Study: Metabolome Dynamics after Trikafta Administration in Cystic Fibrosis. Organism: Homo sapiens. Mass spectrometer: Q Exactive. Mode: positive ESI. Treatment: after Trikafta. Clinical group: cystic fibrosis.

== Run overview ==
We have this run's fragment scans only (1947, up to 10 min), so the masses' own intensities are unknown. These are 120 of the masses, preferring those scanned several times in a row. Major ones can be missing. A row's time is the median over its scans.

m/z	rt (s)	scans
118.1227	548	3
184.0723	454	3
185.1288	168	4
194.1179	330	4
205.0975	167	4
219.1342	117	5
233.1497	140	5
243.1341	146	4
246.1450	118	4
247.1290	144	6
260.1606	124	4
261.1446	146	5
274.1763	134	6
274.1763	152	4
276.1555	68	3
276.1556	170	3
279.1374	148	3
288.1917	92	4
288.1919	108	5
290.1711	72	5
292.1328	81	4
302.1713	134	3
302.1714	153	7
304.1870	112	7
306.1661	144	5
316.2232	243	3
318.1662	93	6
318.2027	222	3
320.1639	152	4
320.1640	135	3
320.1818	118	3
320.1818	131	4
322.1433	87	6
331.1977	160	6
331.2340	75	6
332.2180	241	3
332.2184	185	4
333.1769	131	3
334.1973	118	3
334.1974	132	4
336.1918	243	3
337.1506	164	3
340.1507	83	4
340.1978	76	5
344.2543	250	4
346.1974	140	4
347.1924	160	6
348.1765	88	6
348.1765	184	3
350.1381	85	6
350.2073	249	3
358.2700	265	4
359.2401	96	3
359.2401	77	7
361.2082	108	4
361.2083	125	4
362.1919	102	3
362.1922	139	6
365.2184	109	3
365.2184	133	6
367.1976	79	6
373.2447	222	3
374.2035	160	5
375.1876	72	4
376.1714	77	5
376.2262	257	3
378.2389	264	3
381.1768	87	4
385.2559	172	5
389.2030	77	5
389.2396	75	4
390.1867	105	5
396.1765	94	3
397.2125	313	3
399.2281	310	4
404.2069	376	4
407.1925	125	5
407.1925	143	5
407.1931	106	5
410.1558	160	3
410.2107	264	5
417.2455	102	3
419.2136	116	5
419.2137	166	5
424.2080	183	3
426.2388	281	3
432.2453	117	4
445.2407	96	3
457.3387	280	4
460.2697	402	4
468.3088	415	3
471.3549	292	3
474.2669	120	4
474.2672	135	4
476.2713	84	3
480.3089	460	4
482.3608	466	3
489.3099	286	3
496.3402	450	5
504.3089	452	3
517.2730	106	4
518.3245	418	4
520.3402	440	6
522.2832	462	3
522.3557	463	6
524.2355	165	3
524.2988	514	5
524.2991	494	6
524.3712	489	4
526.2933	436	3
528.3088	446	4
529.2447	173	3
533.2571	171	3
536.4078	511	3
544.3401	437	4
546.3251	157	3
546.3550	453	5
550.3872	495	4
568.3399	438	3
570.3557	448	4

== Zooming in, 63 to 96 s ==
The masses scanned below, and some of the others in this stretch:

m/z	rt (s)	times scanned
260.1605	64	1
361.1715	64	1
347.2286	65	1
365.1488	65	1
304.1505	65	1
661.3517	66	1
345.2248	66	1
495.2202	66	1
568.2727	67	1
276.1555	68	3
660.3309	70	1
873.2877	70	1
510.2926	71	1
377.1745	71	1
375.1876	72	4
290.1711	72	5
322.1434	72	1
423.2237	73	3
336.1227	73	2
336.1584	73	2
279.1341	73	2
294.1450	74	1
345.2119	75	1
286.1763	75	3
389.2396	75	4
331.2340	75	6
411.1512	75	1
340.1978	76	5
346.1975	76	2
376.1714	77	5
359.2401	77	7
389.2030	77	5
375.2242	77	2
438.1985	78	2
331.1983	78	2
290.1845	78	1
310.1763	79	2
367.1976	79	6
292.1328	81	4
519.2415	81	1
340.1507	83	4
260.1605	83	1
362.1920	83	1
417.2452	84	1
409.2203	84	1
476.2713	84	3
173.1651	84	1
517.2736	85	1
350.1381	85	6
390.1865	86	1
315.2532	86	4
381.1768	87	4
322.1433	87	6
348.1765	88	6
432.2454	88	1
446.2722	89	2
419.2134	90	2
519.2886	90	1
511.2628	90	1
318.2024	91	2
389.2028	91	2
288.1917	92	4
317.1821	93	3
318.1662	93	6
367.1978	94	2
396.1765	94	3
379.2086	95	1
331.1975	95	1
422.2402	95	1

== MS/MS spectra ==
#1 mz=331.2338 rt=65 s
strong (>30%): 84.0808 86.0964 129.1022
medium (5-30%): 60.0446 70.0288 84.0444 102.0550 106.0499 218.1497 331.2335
Tentatively Lys-Ala-Leu, CC(C)CC(NC(=O)C(C)NC(=O)C(N)CCCCN)C(=O)O or a related isomer (C15H30N4O4, [M+H]+). (p = 0.52).
Peaks: 331.2335 C15H31N4O4+ (precursor); 218.1497 C9H20N3O3+ loss of C6H11NO; 129.1022 C6H13N2O+; 106.0499 C3H8NO3+; 102.0550 C4H8NO2+; 86.0964 C5H12N+; 84.0808 C5H10N+; 84.0444 C4H6NO+; 70.0288 C3H4NO+; 60.0446 C2H6NO+

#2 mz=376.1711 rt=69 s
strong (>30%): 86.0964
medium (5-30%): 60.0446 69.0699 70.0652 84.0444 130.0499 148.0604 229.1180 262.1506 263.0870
Tentatively Ile-Asp-Glu, CCC(C)C(N)C(=O)NC(CC(=O)O)C(=O)NC(CCC(=O)O)C(=O)O or a related isomer (C15H25N3O8, [M+H]+). (p = 0.52). Likely class: Polypeptides.
Candidates for C15H25N3O8 [M+H]+, with the chance of each: Ile-Asp-Glu, CCC(C)C(N)C(=O)NC(CC(=O)O)C(=O)NC(CCC(=O)O)C(=O)O, p=38%; Leu-Asp-Glu, CC(C)CC(N)C(=O)NC(CC(=O)O)C(=O)NC(CCC(=O)O)C(=O)O, p=5%; something else, p=57%
Peaks: 263.0870 C9H15N2O7+ loss of C6H11NO; 229.1180 C10H17N2O4+ loss of C5H9NO4; 148.0604 C5H10NO4+; 130.0499 C5H8NO3+; 86.0964 C5H12N+; 84.0444 C4H6NO+; 70.0652 C4H8N+; 69.0699 C5H9+; 60.0446 C2H6NO+

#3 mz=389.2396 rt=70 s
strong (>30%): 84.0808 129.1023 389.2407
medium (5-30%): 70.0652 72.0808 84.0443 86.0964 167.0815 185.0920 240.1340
C17H33N4O6+; most likely C17H32N4O6 as [M+H]+. No structure assigned. (p = 0.97).
Candidates for C17H32N4O6 [M+H]+, with the chance of each: Lys-Glu-Ile, CCC(C)C(NC(=O)C(CCC(=O)O)NC(=O)C(N)CCCCN)C(=O)O, p=8%; Lys-Glu-Leu, CC(C)CC(NC(=O)C(CCC(=O)O)NC(=O)C(N)CCCCN)C(=O)O, p=8%; something else, p=84%
Peaks: 389.2407 C17H33N4O6+ (precursor); 240.1340 C11H18N3O3+ loss of C6H15NO3; 185.0920 C8H13N2O3+; 167.0815 C8H11N2O2+; 129.1023 C6H13N2O+; 86.0964 C5H12N+; 84.0808 C5H10N+; 84.0443 C4H6NO+; 72.0808 C4H10N+; 70.0652 C4H8N+

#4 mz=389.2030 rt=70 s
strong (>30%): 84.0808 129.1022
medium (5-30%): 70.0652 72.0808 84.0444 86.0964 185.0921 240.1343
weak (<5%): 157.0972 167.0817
Ion formula probably C16H29N4O7+. (p = 0.61).
Peaks: 240.1343 C11H18N3O3+ loss of C5H11NO4; 185.0921 C8H13N2O3+; 167.0817 C8H11N2O2+; 157.0972 C7H13N2O2+; 129.1022 C6H13N2O+; 86.0964 C5H12N+; 84.0808 C5H10N+; 84.0444 C4H6NO+; 72.0808 C4H10N+; 70.0652 C4H8N+

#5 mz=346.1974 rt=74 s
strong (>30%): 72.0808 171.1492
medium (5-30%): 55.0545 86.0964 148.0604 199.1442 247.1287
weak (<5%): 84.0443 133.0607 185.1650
Tentatively Val-Val-Glu, CC(C)C(N)C(=O)NC(C(=O)NC(CCC(=O)O)C(=O)O)C(C)C or a related isomer (C15H27N3O6, [M+H]+). (p = 0.65).
Peaks: 247.1287 C10H19N2O5+ loss of C5H9NO; 199.1442 C10H19N2O2+ loss of C5H9NO4; 185.1650 C10H21N2O+ loss of C5H7NO5; 171.1492 C9H19N2O+ loss of C6H9NO5; 148.0604 C5H10NO4+ loss of C10H18N2O2; 86.0964 C5H12N+; 72.0808 C4H10N+; 55.0545 C4H7+

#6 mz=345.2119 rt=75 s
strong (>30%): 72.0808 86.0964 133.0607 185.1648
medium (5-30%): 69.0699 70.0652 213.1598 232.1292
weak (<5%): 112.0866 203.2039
C15H29N4O5+; most likely C15H28N4O5 as [M+H]+. No structure assigned. (p = 0.97).
Candidates for C15H28N4O5 [M+H]+, with the chance of each: Val-Leu-Asn, CC(C)CC(NC(=O)C(N)C(C)C)C(=O)NC(CC(N)=O)C(=O)O, p=21%; Val-Ile-Asn, CCC(C)C(NC(=O)C(N)C(C)C)C(=O)NC(CC(N)=O)C(=O)O, p=8%; something else, p=71%
Peaks: 232.1292 C9H18N3O4+ loss of C6H11NO; 213.1598 C11H21N2O2+ loss of C4H8N2O3; 185.1648 C10H21N2O+ loss of C5H8N2O4; 133.0607 C4H9N2O3+; 86.0964 C5H12N+; 72.0808 C4H10N+; 70.0652 C4H8N+; 69.0699 C5H9+

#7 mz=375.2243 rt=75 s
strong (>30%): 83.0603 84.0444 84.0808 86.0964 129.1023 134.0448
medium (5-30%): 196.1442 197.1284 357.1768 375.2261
Ion formula probably C16H31N4O6+. (p = 0.59).
Candidates for C16H30N4O6 [M+H]+, with the chance of each: Lys-Asp-Ile, CCC(C)C(NC(=O)C(CC(=O)O)NC(=O)C(N)CCCCN)C(=O)O, p=21%; Lys-Ile-Asp, CCC(C)C(NC(=O)C(N)CCCCN)C(=O)NC(CC(=O)O)C(=O)O, p=9%; isoleucylaspartyllysine, CCC(C)C(N)C(=O)NC(CC(=O)O)C(=O)NC(CCCCN)C(=O)O, p=5%; something else, p=65%
Peaks: 375.2261 C16H31N4O6+ (precursor); 197.1284 C10H17N2O2+ loss of C6H14N2O4; 196.1442 C10H18N3O+ loss of C6H13NO5; 134.0448 C4H8NO4+; 129.1023 C6H13N2O+; 86.0964 C5H12N+; 84.0808 C5H10N+; 84.0444 C4H6NO+; 83.0603 C4H7N2+

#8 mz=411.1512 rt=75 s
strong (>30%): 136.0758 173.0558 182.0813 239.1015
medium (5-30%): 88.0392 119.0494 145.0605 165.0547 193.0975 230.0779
C17H23N4O8+; most likely C17H22N4O8 as [M+H]+. No structure assigned. (p = 1.00). Likely class: Polypeptides.
Candidates for C17H22N4O8 [M+H]+, with the chance of each: NC(CC(=O)O)C(=O)NCC(=O)NCC(=O)NC(Cc1ccc(O)cc1)C(=O)O (in silico), p=12%; NCC(=O)NC(CC(=O)O)C(=O)NCC(=O)NC(Cc1ccc(O)cc1)C(=O)O (in silico), p=10%; something else, p=78%
Peaks: 230.0779 C8H12N3O5+ loss of C9H11NO3; 193.0975 C10H13N2O2+; 182.0813 C9H12NO3+; 173.0558 C6H9N2O4+; 165.0547 C9H9O3+; 145.0605 C5H9N2O3+; 136.0758 C8H10NO+; 119.0494 C8H7O+; 88.0392 C3H6NO2+

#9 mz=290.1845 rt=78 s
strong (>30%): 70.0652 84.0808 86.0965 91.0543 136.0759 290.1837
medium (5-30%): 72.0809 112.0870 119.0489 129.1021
Small ions: 136.0759 C8H10NO+, 129.1021 C6H13N2O+, 112.0870 C5H10N3+, 91.0543 C7H7+, 86.0965 C5H12N+, 84.0808 C5H10N+, 72.0809 C4H10N+, 70.0652 C4H8N+. Commonly read as 136.0759 (tyrosine immonium), 91.0543 (benzyl or tropylium), 86.0965 (leucine or isoleucine immonium), though other structures fit. Formula: undetermined. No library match.

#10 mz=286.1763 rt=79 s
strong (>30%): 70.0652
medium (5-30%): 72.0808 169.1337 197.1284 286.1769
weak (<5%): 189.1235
Tentatively Pro-Val-Ala, CC(NC(=O)C(NC(=O)C1CCCN1)C(C)C)C(=O)O or a related isomer (C13H23N3O4, [M+H]+). (p = 0.69).
Peaks: 286.1769 C13H24N3O4+ (precursor); 197.1284 C10H17N2O2+ loss of C3H7NO2; 169.1337 C9H17N2O+ loss of C4H7NO3; 72.0808 C4H10N+; 70.0652 C4H8N+

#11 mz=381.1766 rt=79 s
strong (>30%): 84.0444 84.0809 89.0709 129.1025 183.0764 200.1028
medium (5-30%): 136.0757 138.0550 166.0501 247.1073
Tentatively Ala-Gln-Tyr, CC(N)C(=O)NC(CCC(N)=O)C(=O)NC(Cc1ccc(O)cc1)C(=O)O or a related isomer (C17H24N4O6, [M+H]+). (p = 0.66).
Peaks: 247.1073 C13H15N2O3+ loss of C4H10N2O3; 200.1028 C8H14N3O3+ loss of C9H11NO3; 183.0764 C8H11N2O3+ loss of C9H14N2O3; 166.0501 C8H8NO3+; 138.0550 C7H8NO2+; 136.0757 C8H10NO+; 129.1025 C6H13N2O+; 89.0709 C3H9N2O+; 84.0809 C5H10N+; 84.0444 C4H6NO+

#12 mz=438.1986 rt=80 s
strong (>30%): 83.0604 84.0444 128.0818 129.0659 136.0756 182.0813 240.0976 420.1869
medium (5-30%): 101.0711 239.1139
Tentatively NC(=O)CCC(N)C(=O)NC(CCC(N)=O)C(=O)NC(Cc1ccc(O)cc1)C(=O)O or a related isomer (C19H27N5O7, [M+H]+). (p = 0.64).
Peaks: 420.1869 C19H26N5O6+ loss of H2O; 240.0976 C10H14N3O4+ loss of C9H14N2O3; 239.1139 C10H15N4O3+ loss of C9H13NO4; 182.0813 C9H12NO3+; 136.0756 C8H10NO+; 129.0659 C5H9N2O2+; 128.0818 C5H10N3O+; 101.0711 C4H9N2O+; 84.0444 C4H6NO+; 83.0604 C4H7N2+

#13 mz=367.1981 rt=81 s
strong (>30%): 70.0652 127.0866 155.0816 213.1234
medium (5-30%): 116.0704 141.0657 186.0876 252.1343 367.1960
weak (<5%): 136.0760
Tentatively NCC(=O)N1CCCC1C(=O)N1CCCC1C(=O)N1CCCC1C(=O)O or a related isomer (C17H26N4O5, [M+H]+). (p = 0.64). Likely class: Polypeptides.
Peaks: 367.1960 C17H27N4O5+ (precursor); 252.1343 C12H18N3O3+ loss of C5H9NO2; 213.1234 C10H17N2O3+ loss of C7H10N2O2; 186.0876 C7H12N3O3+ loss of C10H15NO2; 155.0816 C7H11N2O2+; 141.0657 C6H9N2O2+; 136.0760 C8H10NO+; 127.0866 C6H11N2O+; 116.0704 C5H10NO2+; 70.0652 C4H8N+

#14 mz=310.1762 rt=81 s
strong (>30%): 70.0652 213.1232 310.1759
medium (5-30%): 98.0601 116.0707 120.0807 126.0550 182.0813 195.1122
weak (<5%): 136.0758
[M+H]+ of C15H23N3O4; probably Pro-Pro-Pro, O=C(O)C1CCCN1C(=O)C1CCCN1C(=O)C1CCCN1 or a near isomer. (p = 0.78).
Peaks: 310.1759 C15H24N3O4+ (precursor); 213.1232 C10H17N2O3+ loss of C5H7NO; 195.1122 C10H15N2O2+ loss of C5H9NO2; 182.0813 C9H12NO3+ loss of C6H12N2O; 126.0550 C6H8NO2+ loss of C9H16N2O2; 120.0807 C8H10N+ loss of C7H14N2O4; 116.0707 C5H10NO2+ loss of C10H14N2O2; 98.0601 C5H8NO+; 70.0652 C4H8N+

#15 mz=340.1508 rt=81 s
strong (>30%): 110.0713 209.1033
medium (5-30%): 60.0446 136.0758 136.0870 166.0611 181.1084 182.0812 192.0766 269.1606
Tentatively Ala-Ser-Tyr, CC(N)C(=O)NC(CO)C(=O)NC(Cc1ccc(O)cc1)C(=O)O or a related isomer (C15H21N3O6, [M+H]+). (p = 0.52).
Candidates for C15H21N3O6 [M+H]+, with the chance of each: Ala-Ser-Tyr, CC(N)C(=O)NC(CO)C(=O)NC(Cc1ccc(O)cc1)C(=O)O, p=33%; something else, p=67%
Peaks: 192.0766 C9H10N3O2+ loss of C6H12O4; 182.0812 C9H12NO3+ loss of C6H10N2O3; 166.0611 C7H8N3O2+ loss of C8H14O4; 136.0870 C7H10N3+; 136.0758 C8H10NO+; 110.0713 C5H8N3+; 60.0446 C2H6NO+

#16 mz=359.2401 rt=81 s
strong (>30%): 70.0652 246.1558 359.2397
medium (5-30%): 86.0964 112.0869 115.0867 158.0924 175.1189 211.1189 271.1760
Tentatively alanylisoleucylarginine, CCC(C)C(NC(=O)C(C)N)C(=O)NC(CCCN=C(N)N)C(=O)O or a related isomer (C15H30N6O4, [M+H]+). (p = 0.51).
Peaks: 359.2397 C15H31N6O4+ (precursor); 271.1760 C12H23N4O3+ loss of C3H8N2O; 246.1558 C9H20N5O3+ loss of C6H11NO; 211.1189 C9H15N4O2+ loss of C6H16N2O2; 175.1189 C6H15N4O2+ loss of C9H16N2O2; 158.0924 C6H12N3O2+; 115.0867 C5H11N2O+; 112.0869 C5H10N3+; 86.0964 C5H12N+; 70.0652 C4H8N+

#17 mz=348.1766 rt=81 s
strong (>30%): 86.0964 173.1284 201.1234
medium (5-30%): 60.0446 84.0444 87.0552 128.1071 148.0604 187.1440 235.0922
C14H26N3O7+; most likely C14H25N3O7 as [M+H]+. No structure assigned. (p = 0.98).
Candidates for C14H25N3O7 [M+H]+, with the chance of each: Leu-Ser-Glu, CC(C)CC(N)C(=O)NC(CO)C(=O)NC(CCC(=O)O)C(=O)O, p=17%; something else, p=83%
Peaks: 235.0922 C8H15N2O6+ loss of C6H11NO; 201.1234 C9H17N2O3+ loss of C5H9NO4; 187.1440 C9H19N2O2+ loss of C5H7NO5; 173.1284 C8H17N2O2+ loss of C6H9NO5; 148.0604 C5H10NO4+; 128.1071 C7H14NO+; 87.0552 C3H7N2O+; 86.0964 C5H12N+; 84.0444 C4H6NO+; 60.0446 C2H6NO+

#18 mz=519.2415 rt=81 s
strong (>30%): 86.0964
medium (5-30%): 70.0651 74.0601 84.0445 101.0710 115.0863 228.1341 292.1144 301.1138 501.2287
Ion formula probably C20H35N6O10+. (p = 0.57).
Peaks: 292.1144 C10H18N3O7+; 228.1341 C10H18N3O3+; 115.0863 C5H11N2O+; 101.0710 C4H9N2O+; 86.0964 C5H12N+; 84.0445 C4H6NO+; 74.0601 C3H8NO+; 70.0651 C4H8N+

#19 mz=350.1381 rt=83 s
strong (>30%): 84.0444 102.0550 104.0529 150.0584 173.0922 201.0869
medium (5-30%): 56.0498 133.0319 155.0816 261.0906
Tentatively Glu-Ala-Met, CSCCC(NC(=O)C(C)NC(=O)C(N)CCC(=O)O)C(=O)O or a related isomer (C13H23N3O6S, [M+H]+). (p = 0.63).
Peaks: 261.0906 C10H17N2O4S+ loss of C3H7NO2; 201.0869 C8H13N2O4+ loss of C5H11NO2S; 173.0922 C7H13N2O3+ loss of C6H11NO3S; 155.0816 C7H11N2O2+ loss of C6H13NO4S; 150.0584 C5H12NO2S+; 133.0319 C5H9O2S+; 104.0529 C4H10NS+; 102.0550 C4H8NO2+; 84.0444 C4H6NO+; 56.0498 C3H6N+

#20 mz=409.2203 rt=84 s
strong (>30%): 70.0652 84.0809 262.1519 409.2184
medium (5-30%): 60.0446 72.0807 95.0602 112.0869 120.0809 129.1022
Tentatively Arg-Ser-Phe, NC(N)=NCCCC(N)C(=O)NC(CO)C(=O)NC(Cc1ccccc1)C(=O)O or a related isomer (C18H28N6O5, [M+H]+). (p = 0.59).
Peaks: 409.2184 C18H29N6O5+ (precursor); 129.1022 C6H13N2O+; 120.0809 C8H10N+; 112.0869 C5H10N3+; 95.0602 C5H7N2+; 84.0809 C5H10N+; 72.0807 C4H10N+; 70.0652 C4H8N+; 60.0446 C2H6NO+

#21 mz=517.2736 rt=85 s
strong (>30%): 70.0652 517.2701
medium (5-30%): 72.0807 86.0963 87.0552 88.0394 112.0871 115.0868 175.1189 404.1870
Small ions: 115.0868 C5H11N2O+, 112.0871 C5H10N3+, 88.0394 C3H6NO2+, 87.0552 C3H7N2O+, 86.0963 C5H12N+, 72.0807 C4H10N+, 70.0652 C4H8N+. Commonly read as 70.0652 (proline immonium), though other structures fit. Formula: undetermined. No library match.

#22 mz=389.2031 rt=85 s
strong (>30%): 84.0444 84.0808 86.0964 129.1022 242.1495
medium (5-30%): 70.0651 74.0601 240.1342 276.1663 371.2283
C16H29N4O7+; most likely C16H28N4O7 as [M+H]+. No structure assigned. (p = 0.95).
Candidates for C16H28N4O7 [M+H]+, with the chance of each: Ile-Gln-Glu, CCC(C)C(N)C(=O)NC(CCC(N)=O)C(=O)NC(CCC(=O)O)C(=O)O, p=6%; Leu-Gln-Glu, CC(C)CC(N)C(=O)NC(CCC(N)=O)C(=O)NC(CCC(=O)O)C(=O)O, p=4%; Ile-Glu-Gln, CCC(C)C(N)C(=O)NC(CCC(=O)O)C(=O)NC(CCC(N)=O)C(=O)O, p=3%; something else, p=87%
Peaks: 242.1495 C11H20N3O3+ loss of C5H9NO4; 240.1342 C11H18N3O3+ loss of C5H11NO4; 129.1022 C6H13N2O+; 86.0964 C5H12N+; 84.0808 C5H10N+; 84.0444 C4H6NO+; 74.0601 C3H8NO+; 70.0651 C4H8N+

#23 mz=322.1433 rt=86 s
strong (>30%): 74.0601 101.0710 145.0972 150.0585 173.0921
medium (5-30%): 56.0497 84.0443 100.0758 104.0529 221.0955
C12H24N3O5S+; most likely C12H23N3O5S as [M+H]+. No structure assigned. (p = 1.00).
Candidates for C12H23N3O5S [M+H]+, with the chance of each: Thr-Ala-Met, CSCCC(NC(=O)C(C)NC(=O)C(N)C(C)O)C(=O)O, p=49%; something else, p=51%
Peaks: 221.0955 C8H17N2O3S+ loss of C4H7NO2; 173.0921 C7H13N2O3+ loss of C5H11NO2S; 150.0585 C5H12NO2S+ loss of C7H12N2O3; 145.0972 C6H13N2O2+ loss of C6H11NO3S; 104.0529 C4H10NS+; 101.0710 C4H9N2O+; 100.0758 C5H10NO+; 84.0443 C4H6NO+; 74.0601 C3H8NO+; 56.0497 C3H6N+

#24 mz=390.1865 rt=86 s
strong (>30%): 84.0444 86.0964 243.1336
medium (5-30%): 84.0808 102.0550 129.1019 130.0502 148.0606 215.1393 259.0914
Tentatively Leu-Glu-Glu, CC(C)CC(N)C(=O)NC(CCC(=O)O)C(=O)NC(CCC(=O)O)C(=O)O or a related isomer (C16H27N3O8, [M+H]+). (p = 0.52). Likely class: Polypeptides.
Candidates for C16H27N3O8 [M+H]+, with the chance of each: Leu-Glu-Glu, CC(C)CC(N)C(=O)NC(CCC(=O)O)C(=O)NC(CCC(=O)O)C(=O)O, p=40%; Ile-Glu-Glu, CCC(C)C(N)C(=O)NC(CCC(=O)O)C(=O)NC(CCC(=O)O)C(=O)O, p=6%; something else, p=54%
Peaks: 243.1336 C11H19N2O4+ loss of C5H9NO4; 215.1393 C10H19N2O3+ loss of C6H9NO5; 148.0606 C5H10NO4+; 130.0502 C5H8NO3+; 129.1019 C6H13N2O+; 102.0550 C4H8NO2+; 86.0964 C5H12N+; 84.0808 C5H10N+; 84.0444 C4H6NO+

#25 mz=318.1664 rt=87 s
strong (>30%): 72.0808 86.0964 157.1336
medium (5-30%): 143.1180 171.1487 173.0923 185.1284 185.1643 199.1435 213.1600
C13H24N3O6+; most likely C13H23N3O6 as [M+H]+. No structure assigned. (p = 0.97).
Peaks: 213.1600 C11H21N2O2+ loss of C2H3NO4; 199.1435 C10H19N2O2+ loss of C3H5NO4; 185.1643 C10H21N2O+ loss of C3H3NO5; 185.1284 C9H17N2O2+ loss of C4H7NO4; 173.0923 C7H13N2O3+ loss of C6H11NO3; 171.1487 C9H19N2O+ loss of C4H5NO5; 157.1336 C8H17N2O+ loss of C5H7NO5; 143.1180 C7H15N2O+ loss of C6H9NO5; 86.0964 C5H12N+; 72.0808 C4H10N+

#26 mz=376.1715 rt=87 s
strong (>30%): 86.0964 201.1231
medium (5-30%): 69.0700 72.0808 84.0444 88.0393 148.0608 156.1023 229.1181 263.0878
C15H26N3O8+; most likely C15H25N3O8 as [M+H]+. No structure assigned. (p = 0.98).
Candidates for C15H25N3O8 [M+H]+, with the chance of each: Asp-Ile-Glu, CCC(C)C(NC(=O)C(N)CC(=O)O)C(=O)NC(CCC(=O)O)C(=O)O, p=7%; Asp-Leu-Glu, CC(C)CC(NC(=O)C(N)CC(=O)O)C(=O)NC(CCC(=O)O)C(=O)O, p=5%; something else, p=88%
Peaks: 263.0878 C9H15N2O7+ loss of C6H11NO; 229.1181 C10H17N2O4+ loss of C5H9NO4; 201.1231 C9H17N2O3+ loss of C6H9NO5; 156.1023 C8H14NO2+; 148.0608 C5H10NO4+; 88.0393 C3H6NO2+; 86.0964 C5H12N+; 84.0444 C4H6NO+; 72.0808 C4H10N+; 69.0700 C5H9+

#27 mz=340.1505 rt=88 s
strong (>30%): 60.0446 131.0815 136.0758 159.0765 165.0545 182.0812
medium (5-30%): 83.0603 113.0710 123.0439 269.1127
C15H22N3O6+; most likely C15H21N3O6 as [M+H]+. No structure assigned. (p = 0.94).
Peaks: 269.1127 C12H17N2O5+ loss of C3H5NO; 182.0812 C9H12NO3+ loss of C6H10N2O3; 165.0545 C9H9O3+ loss of C6H13N3O3; 159.0765 C6H11N2O3+ loss of C9H11NO3; 136.0758 C8H10NO+; 131.0815 C5H11N2O2+; 123.0439 C7H7O2+; 113.0710 C5H9N2O+; 83.0603 C4H7N2+; 60.0446 C2H6NO+

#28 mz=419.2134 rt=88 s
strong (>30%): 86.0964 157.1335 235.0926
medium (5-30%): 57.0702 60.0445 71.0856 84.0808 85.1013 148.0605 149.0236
C17H31N4O8+; most likely C17H30N4O8 as [M+H]+. No structure assigned. (p = 1.00).
Candidates for C17H30N4O8 [M+H]+, with the chance of each: CCC(C)C(NC(=O)C(C)N)C(=O)NC(CO)C(=O)NC(CCC(=O)O)C(=O)O (in silico), p=12%; something else, p=88%
Peaks: 235.0926 C8H15N2O6+ loss of C9H16N2O2; 157.1335 C8H17N2O+; 149.0236 C8H5O3+; 148.0605 C5H10NO4+; 86.0964 C5H12N+; 85.1013 C6H13+; 84.0808 C5H10N+; 71.0856 C5H11+; 60.0445 C2H6NO+; 57.0702 C4H9+

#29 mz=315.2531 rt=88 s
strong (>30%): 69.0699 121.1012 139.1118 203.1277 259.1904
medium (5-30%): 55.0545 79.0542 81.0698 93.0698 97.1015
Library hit: Dibutyl sebacate; C18H34O4; [M+H]+; CCCCOC(=O)CCCCCCCCC(=O)OCCCC.
Peaks: 259.1904 C14H27O4+ (piece *OC(=O)CCCCCCCCC(=O)OCCCC); 203.1277 C10H19O4+ loss of C8H16; 139.1118 C9H15O+ loss of C9H20O3; 121.1012 C9H13+; 97.1015 C7H13+; 93.0698 C7H9+; 81.0698 C6H9+; 79.0542 C6H7+; 69.0699 C5H9+; 55.0545 C4H7+

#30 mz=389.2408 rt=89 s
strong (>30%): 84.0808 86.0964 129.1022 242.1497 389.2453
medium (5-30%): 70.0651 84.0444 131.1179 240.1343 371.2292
C17H33N4O6+; most likely C17H32N4O6 as [M+H]+. No structure assigned. (p = 0.99).
Peaks: 371.2292 C17H31N4O5+ loss of H2O; 242.1497 C11H20N3O3+ loss of C6H13NO3; 240.1343 C11H18N3O3+ loss of C6H15NO3; 131.1179 C6H15N2O+; 129.1022 C6H13N2O+; 86.0964 C5H12N+; 84.0808 C5H10N+; 84.0444 C4H6NO+; 70.0651 C4H8N+

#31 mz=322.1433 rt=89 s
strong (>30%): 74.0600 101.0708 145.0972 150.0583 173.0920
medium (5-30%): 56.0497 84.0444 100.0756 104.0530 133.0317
C12H24N3O5S+; most likely C12H23N3O5S as [M+H]+. No structure assigned. (p = 1.00). Likely class: Polypeptides.
Candidates for C12H23N3O5S [M+H]+, with the chance of each: Thr-Ala-Met, CSCCC(NC(=O)C(C)NC(=O)C(N)C(C)O)C(=O)O, p=49%; something else, p=51%
Peaks: 173.0920 C7H13N2O3+ loss of C5H11NO2S; 150.0583 C5H12NO2S+ loss of C7H12N2O3; 145.0972 C6H13N2O2+ loss of C6H11NO3S; 133.0317 C5H9O2S+ loss of C7H15N3O3; 104.0530 C4H10NS+; 101.0708 C4H9N2O+; 100.0756 C5H10NO+; 84.0444 C4H6NO+; 74.0600 C3H8NO+; 56.0497 C3H6N+

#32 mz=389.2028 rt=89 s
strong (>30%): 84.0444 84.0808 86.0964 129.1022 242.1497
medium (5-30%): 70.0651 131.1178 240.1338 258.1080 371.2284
C16H29N4O7+; most likely C16H28N4O7 as [M+H]+. No structure assigned. (p = 0.94).
Candidates for C16H28N4O7 [M+H]+, with the chance of each: Ile-Gln-Glu, CCC(C)C(N)C(=O)NC(CCC(N)=O)C(=O)NC(CCC(=O)O)C(=O)O, p=6%; Leu-Gln-Glu, CC(C)CC(N)C(=O)NC(CCC(N)=O)C(=O)NC(CCC(=O)O)C(=O)O, p=4%; Ile-Glu-Gln, CCC(C)C(N)C(=O)NC(CCC(=O)O)C(=O)NC(CCC(N)=O)C(=O)O, p=3%; something else, p=87%
Peaks: 258.1080 C10H16N3O5+ loss of C6H13NO2; 242.1497 C11H20N3O3+ loss of C5H9NO4; 240.1338 C11H18N3O3+ loss of C5H11NO4; 131.1178 C6H15N2O+; 129.1022 C6H13N2O+; 86.0964 C5H12N+; 84.0808 C5H10N+; 84.0444 C4H6NO+; 70.0651 C4H8N+

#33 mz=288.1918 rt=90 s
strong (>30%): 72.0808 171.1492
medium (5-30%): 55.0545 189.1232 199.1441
C13H26N3O4+; most likely C13H25N3O4 as [M+H]+. No structure assigned. (p = 0.99).
Candidates for C13H25N3O4 [M+H]+, with the chance of each: Val-Val-Ala, CC(NC(=O)C(NC(=O)C(N)C(C)C)C(C)C)C(=O)O, p=27%; Val-Ala-Val, CC(NC(=O)C(N)C(C)C)C(=O)NC(C(=O)O)C(C)C, p=7%; something else, p=66%
Peaks: 199.1441 C10H19N2O2+ loss of C3H7NO2; 189.1232 C8H17N2O3+ loss of C5H9NO; 171.1492 C9H19N2O+ loss of C4H7NO3; 72.0808 C4H10N+; 55.0545 C4H7+

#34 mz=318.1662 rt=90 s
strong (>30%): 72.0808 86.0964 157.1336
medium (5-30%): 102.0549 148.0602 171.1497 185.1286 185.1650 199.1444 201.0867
C13H24N3O6+; most likely C13H23N3O6 as [M+H]+. No structure assigned. (p = 0.97).
Candidates for C13H23N3O6 [M+H]+, with the chance of each: Ala-Val-Glu, CC(N)C(=O)NC(C(=O)NC(CCC(=O)O)C(=O)O)C(C)C, p=9%; Val-Ala-Glu, CC(NC(=O)C(N)C(C)C)C(=O)NC(CCC(=O)O)C(=O)O, p=7%; Gly-Ile-Glu, CCC(C)C(NC(=O)CN)C(=O)NC(CCC(=O)O)C(=O)O, p=3%; something else, p=81%
Peaks: 201.0867 C8H13N2O4+ loss of C5H11NO2; 199.1444 C10H19N2O2+ loss of C3H5NO4; 185.1650 C10H21N2O+ loss of C3H3NO5; 185.1286 C9H17N2O2+ loss of C4H7NO4; 171.1497 C9H19N2O+ loss of C4H5NO5; 157.1336 C8H17N2O+ loss of C5H7NO5; 148.0602 C5H10NO4+ loss of C8H14N2O2; 102.0549 C4H8NO2+; 86.0964 C5H12N+; 72.0808 C4H10N+

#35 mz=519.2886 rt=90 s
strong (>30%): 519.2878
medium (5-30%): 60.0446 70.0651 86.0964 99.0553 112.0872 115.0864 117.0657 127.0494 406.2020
Small ions: 117.0657 C4H9N2O2+, 115.0864 C5H11N2O+, 112.0872 C5H10N3+, 99.0553 C4H7N2O+, 86.0964 C5H12N+, 70.0651 C4H8N+, 60.0446 C2H6NO+. Commonly read as 86.0964 (leucine or isoleucine immonium), 70.0651 (proline immonium), though other structures fit. Formula: undetermined. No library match.

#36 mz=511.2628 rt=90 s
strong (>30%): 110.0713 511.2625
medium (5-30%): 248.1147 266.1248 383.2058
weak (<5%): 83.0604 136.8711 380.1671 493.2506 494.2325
Ion formula probably C21H35N8O7+. (p = 0.79).
Candidates for C21H34N8O7 [M+H]+, with the chance of each: CC(C)C(NC(=O)C(CCC(N)=O)NC(=O)C(CCC(N)=O)NC(=O)C(N)Cc1cnc[nH]1)C(=O)O (in silico), p=4%; CC(C)CC(NC(=O)C(CC(N)=O)NC(=O)C(CCC(N)=O)NC(=O)C(N)Cc1cnc[nH]1)C(=O)O (in silico), p=4%; CCC(C)C(NC(=O)C(CC(N)=O)NC(=O)C(CCC(N)=O)NC(=O)C(N)Cc1cnc[nH]1)C(=O)O (in silico), p=3%; something else, p=89%
Peaks: 511.2625 C21H35N8O7+ (precursor); 380.1671 C15H22N7O5+ loss of C6H13NO2; 266.1248 C11H16N5O3+; 248.1147 C11H14N5O2+; 110.0713 C5H8N3+; 83.0604 C4H7N2+

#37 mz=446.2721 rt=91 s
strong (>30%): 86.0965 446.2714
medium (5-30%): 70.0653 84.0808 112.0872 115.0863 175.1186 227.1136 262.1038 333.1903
Small ions: 115.0863 C5H11N2O+, 112.0872 C5H10N3+, 86.0965 C5H12N+, 84.0808 C5H10N+, 70.0653 C4H8N+. Commonly read as 86.0965 (leucine or isoleucine immonium), 84.0808 (lysine or pipecolate immonium), 70.0653 (proline immonium), though other structures fit. Formula: undetermined. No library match.

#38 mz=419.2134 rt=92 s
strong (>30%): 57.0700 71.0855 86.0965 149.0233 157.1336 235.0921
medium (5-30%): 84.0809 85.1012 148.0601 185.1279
C17H31N4O8+; most likely C17H30N4O8 as [M+H]+. No structure assigned. (p = 0.99).
Candidates for C17H30N4O8 [M+H]+, with the chance of each: CCC(C)C(NC(=O)C(C)N)C(=O)NC(CO)C(=O)NC(CCC(=O)O)C(=O)O (in silico), p=12%; something else, p=88%
Peaks: 235.0921 C8H15N2O6+ loss of C9H16N2O2; 185.1279 C9H17N2O2+; 157.1336 C8H17N2O+; 149.0233 C8H5O3+; 148.0601 C5H10NO4+; 86.0965 C5H12N+; 85.1012 C6H13+; 84.0809 C5H10N+; 71.0855 C5H11+; 57.0700 C4H9+

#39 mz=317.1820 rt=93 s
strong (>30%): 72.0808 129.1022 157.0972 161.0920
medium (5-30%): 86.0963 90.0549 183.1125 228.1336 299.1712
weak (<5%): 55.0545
C13H25N4O5+; most likely C13H24N4O5 as [M+H]+. No structure assigned. (p = 1.00).
Candidates for C13H24N4O5 [M+H]+, with the chance of each: CC(NC(=O)C(C)NC(=O)C(NC(=O)CN)C(C)C)C(=O)O (in silico), p=18%; something else, p=82%
Peaks: 299.1712 C13H23N4O4+ loss of H2O; 228.1336 C10H18N3O3+ loss of C3H7NO2; 183.1125 C9H15N2O2+ loss of C4H10N2O3; 161.0920 C6H13N2O3+ loss of C7H12N2O2; 157.0972 C7H13N2O2+ loss of C6H12N2O3; 129.1022 C6H13N2O+ loss of C7H12N2O4; 90.0549 C3H8NO2+; 86.0963 C5H12N+; 72.0808 C4H10N+

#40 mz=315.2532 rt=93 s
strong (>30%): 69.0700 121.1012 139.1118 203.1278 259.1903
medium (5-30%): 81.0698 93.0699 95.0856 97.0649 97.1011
[M+H]+, C18H34O4, C(CCCCCCC(=O)OCCCC)CC(=O)OCCCC, Dibutyl sebacate [level 2].
Peaks: 259.1903 C14H27O4+ (piece *OC(=O)CCCCCCCCC(=O)OCCCC); 203.1278 C10H19O4+ loss of C8H16; 139.1118 C9H15O+ loss of C9H20O3; 121.1012 C9H13+; 97.1011 C7H13+; 97.0649 C6H9O+; 95.0856 C7H11+; 93.0699 C7H9+; 81.0698 C6H9+; 69.0700 C5H9+

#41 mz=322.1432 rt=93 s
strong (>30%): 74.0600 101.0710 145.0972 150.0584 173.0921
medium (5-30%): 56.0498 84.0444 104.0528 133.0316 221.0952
C12H24N3O5S+; most likely C12H23N3O5S as [M+H]+. No structure assigned. (p = 1.00).
Candidates for C12H23N3O5S [M+H]+, with the chance of each: Thr-Ala-Met, CSCCC(NC(=O)C(C)NC(=O)C(N)C(C)O)C(=O)O, p=49%; something else, p=51%
Peaks: 221.0952 C8H17N2O3S+ loss of C4H7NO2; 173.0921 C7H13N2O3+ loss of C5H11NO2S; 150.0584 C5H12NO2S+ loss of C7H12N2O3; 145.0972 C6H13N2O2+ loss of C6H11NO3S; 133.0316 C5H9O2S+ loss of C7H15N3O3; 104.0528 C4H10NS+; 101.0710 C4H9N2O+; 84.0444 C4H6NO+; 74.0600 C3H8NO+; 56.0498 C3H6N+

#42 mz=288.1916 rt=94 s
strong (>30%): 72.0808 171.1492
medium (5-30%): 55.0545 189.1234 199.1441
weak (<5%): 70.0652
C13H26N3O4+; most likely C13H25N3O4 as [M+H]+. No structure assigned. (p = 1.00).
Candidates for C13H25N3O4 [M+H]+, with the chance of each: Val-Val-Ala, CC(NC(=O)C(NC(=O)C(N)C(C)C)C(C)C)C(=O)O, p=27%; Val-Ala-Val, CC(NC(=O)C(N)C(C)C)C(=O)NC(C(=O)O)C(C)C, p=7%; something else, p=66%
Peaks: 199.1441 C10H19N2O2+ loss of C3H7NO2; 189.1234 C8H17N2O3+ loss of C5H9NO; 171.1492 C9H19N2O+ loss of C4H7NO3; 72.0808 C4H10N+; 55.0545 C4H7+

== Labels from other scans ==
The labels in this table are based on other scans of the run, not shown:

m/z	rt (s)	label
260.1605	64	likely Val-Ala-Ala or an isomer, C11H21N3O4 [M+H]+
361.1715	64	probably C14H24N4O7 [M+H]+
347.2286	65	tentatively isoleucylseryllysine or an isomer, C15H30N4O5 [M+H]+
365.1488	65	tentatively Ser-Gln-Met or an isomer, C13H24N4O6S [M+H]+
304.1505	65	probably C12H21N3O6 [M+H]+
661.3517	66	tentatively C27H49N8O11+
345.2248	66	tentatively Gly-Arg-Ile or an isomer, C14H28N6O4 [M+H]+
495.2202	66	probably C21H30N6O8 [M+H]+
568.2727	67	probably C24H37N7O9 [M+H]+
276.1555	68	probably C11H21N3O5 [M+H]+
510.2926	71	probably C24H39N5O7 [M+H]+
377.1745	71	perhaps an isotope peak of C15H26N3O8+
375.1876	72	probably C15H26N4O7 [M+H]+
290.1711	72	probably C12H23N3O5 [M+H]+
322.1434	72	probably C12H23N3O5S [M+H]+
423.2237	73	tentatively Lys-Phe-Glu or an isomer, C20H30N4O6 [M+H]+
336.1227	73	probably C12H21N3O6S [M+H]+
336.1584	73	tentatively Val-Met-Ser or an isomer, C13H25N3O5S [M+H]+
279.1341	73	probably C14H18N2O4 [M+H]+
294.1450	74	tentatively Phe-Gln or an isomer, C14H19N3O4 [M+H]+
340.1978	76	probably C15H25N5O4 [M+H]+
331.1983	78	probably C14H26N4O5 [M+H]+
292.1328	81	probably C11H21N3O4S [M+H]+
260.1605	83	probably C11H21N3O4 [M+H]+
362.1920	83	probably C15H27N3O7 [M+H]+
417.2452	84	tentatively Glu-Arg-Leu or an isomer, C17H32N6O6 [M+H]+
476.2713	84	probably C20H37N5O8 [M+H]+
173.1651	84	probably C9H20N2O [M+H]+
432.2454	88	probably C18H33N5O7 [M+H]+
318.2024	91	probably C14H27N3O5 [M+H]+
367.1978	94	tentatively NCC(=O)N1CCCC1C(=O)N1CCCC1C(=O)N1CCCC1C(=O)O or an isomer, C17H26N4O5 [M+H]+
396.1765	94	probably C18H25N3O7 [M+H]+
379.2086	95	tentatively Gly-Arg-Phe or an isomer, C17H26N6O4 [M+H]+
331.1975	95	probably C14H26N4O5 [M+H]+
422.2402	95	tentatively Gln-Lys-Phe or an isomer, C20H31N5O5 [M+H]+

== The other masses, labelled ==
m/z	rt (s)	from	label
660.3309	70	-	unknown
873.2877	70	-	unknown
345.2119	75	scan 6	probably C15H28N4O5 [M+H]+
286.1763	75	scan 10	tentatively Pro-Val-Ala or an isomer, C13H23N3O4 [M+H]+
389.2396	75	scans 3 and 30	probably C17H32N4O6 [M+H]+
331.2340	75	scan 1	tentatively Lys-Ala-Leu or an isomer, C15H30N4O4 [M+H]+
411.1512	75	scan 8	probably C17H22N4O8 [M+H]+
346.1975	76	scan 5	tentatively Val-Val-Glu or an isomer, C15H27N3O6 [M+H]+
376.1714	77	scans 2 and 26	tentatively Ile-Asp-Glu or an isomer, C15H25N3O8 [M+H]+
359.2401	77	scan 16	tentatively alanylisoleucylarginine or an isomer, C15H30N6O4 [M+H]+
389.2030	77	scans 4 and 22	probably C16H28N4O7 [M+H]+
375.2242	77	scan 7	tentatively C16H31N4O6+
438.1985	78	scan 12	tentatively NC(=O)CCC(N)C(=O)NC(CCC(N)=O)C(=O)NC(Cc1ccc(O)cc1)C(=O)O or an isomer, C19H27N5O7 [M+H]+
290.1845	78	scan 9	unknown
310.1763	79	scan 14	likely Pro-Pro-Pro or an isomer, C15H23N3O4 [M+H]+
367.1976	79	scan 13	tentatively NCC(=O)N1CCCC1C(=O)N1CCCC1C(=O)N1CCCC1C(=O)O or an isomer, C17H26N4O5 [M+H]+
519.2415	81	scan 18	tentatively C20H35N6O10+
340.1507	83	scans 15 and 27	tentatively Ala-Ser-Tyr or an isomer, C15H21N3O6 [M+H]+
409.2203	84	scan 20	tentatively Arg-Ser-Phe or an isomer, C18H28N6O5 [M+H]+
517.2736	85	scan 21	unknown
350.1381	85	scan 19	tentatively Glu-Ala-Met or an isomer, C13H23N3O6S [M+H]+
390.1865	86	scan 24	tentatively Leu-Glu-Glu or an isomer, C16H27N3O8 [M+H]+
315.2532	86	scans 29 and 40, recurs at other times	putatively Dibutyl sebacate, C18H34O4 [M+H]+, usually a lab contaminant (perhaps background, or a peak's tail)
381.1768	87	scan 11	tentatively Ala-Gln-Tyr or an isomer, C17H24N4O6 [M+H]+
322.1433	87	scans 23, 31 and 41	probably C12H23N3O5S [M+H]+
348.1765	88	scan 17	probably C14H25N3O7 [M+H]+
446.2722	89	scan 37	unknown
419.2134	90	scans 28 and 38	probably C17H30N4O8 [M+H]+
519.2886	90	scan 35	unknown
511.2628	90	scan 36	tentatively C21H35N8O7+
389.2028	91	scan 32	probably C16H28N4O7 [M+H]+
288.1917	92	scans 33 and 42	probably C13H25N3O4 [M+H]+
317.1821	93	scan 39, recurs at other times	probably C13H24N4O5 [M+H]+ (perhaps background, or a peak's tail)
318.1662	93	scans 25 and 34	probably C13H23N3O6 [M+H]+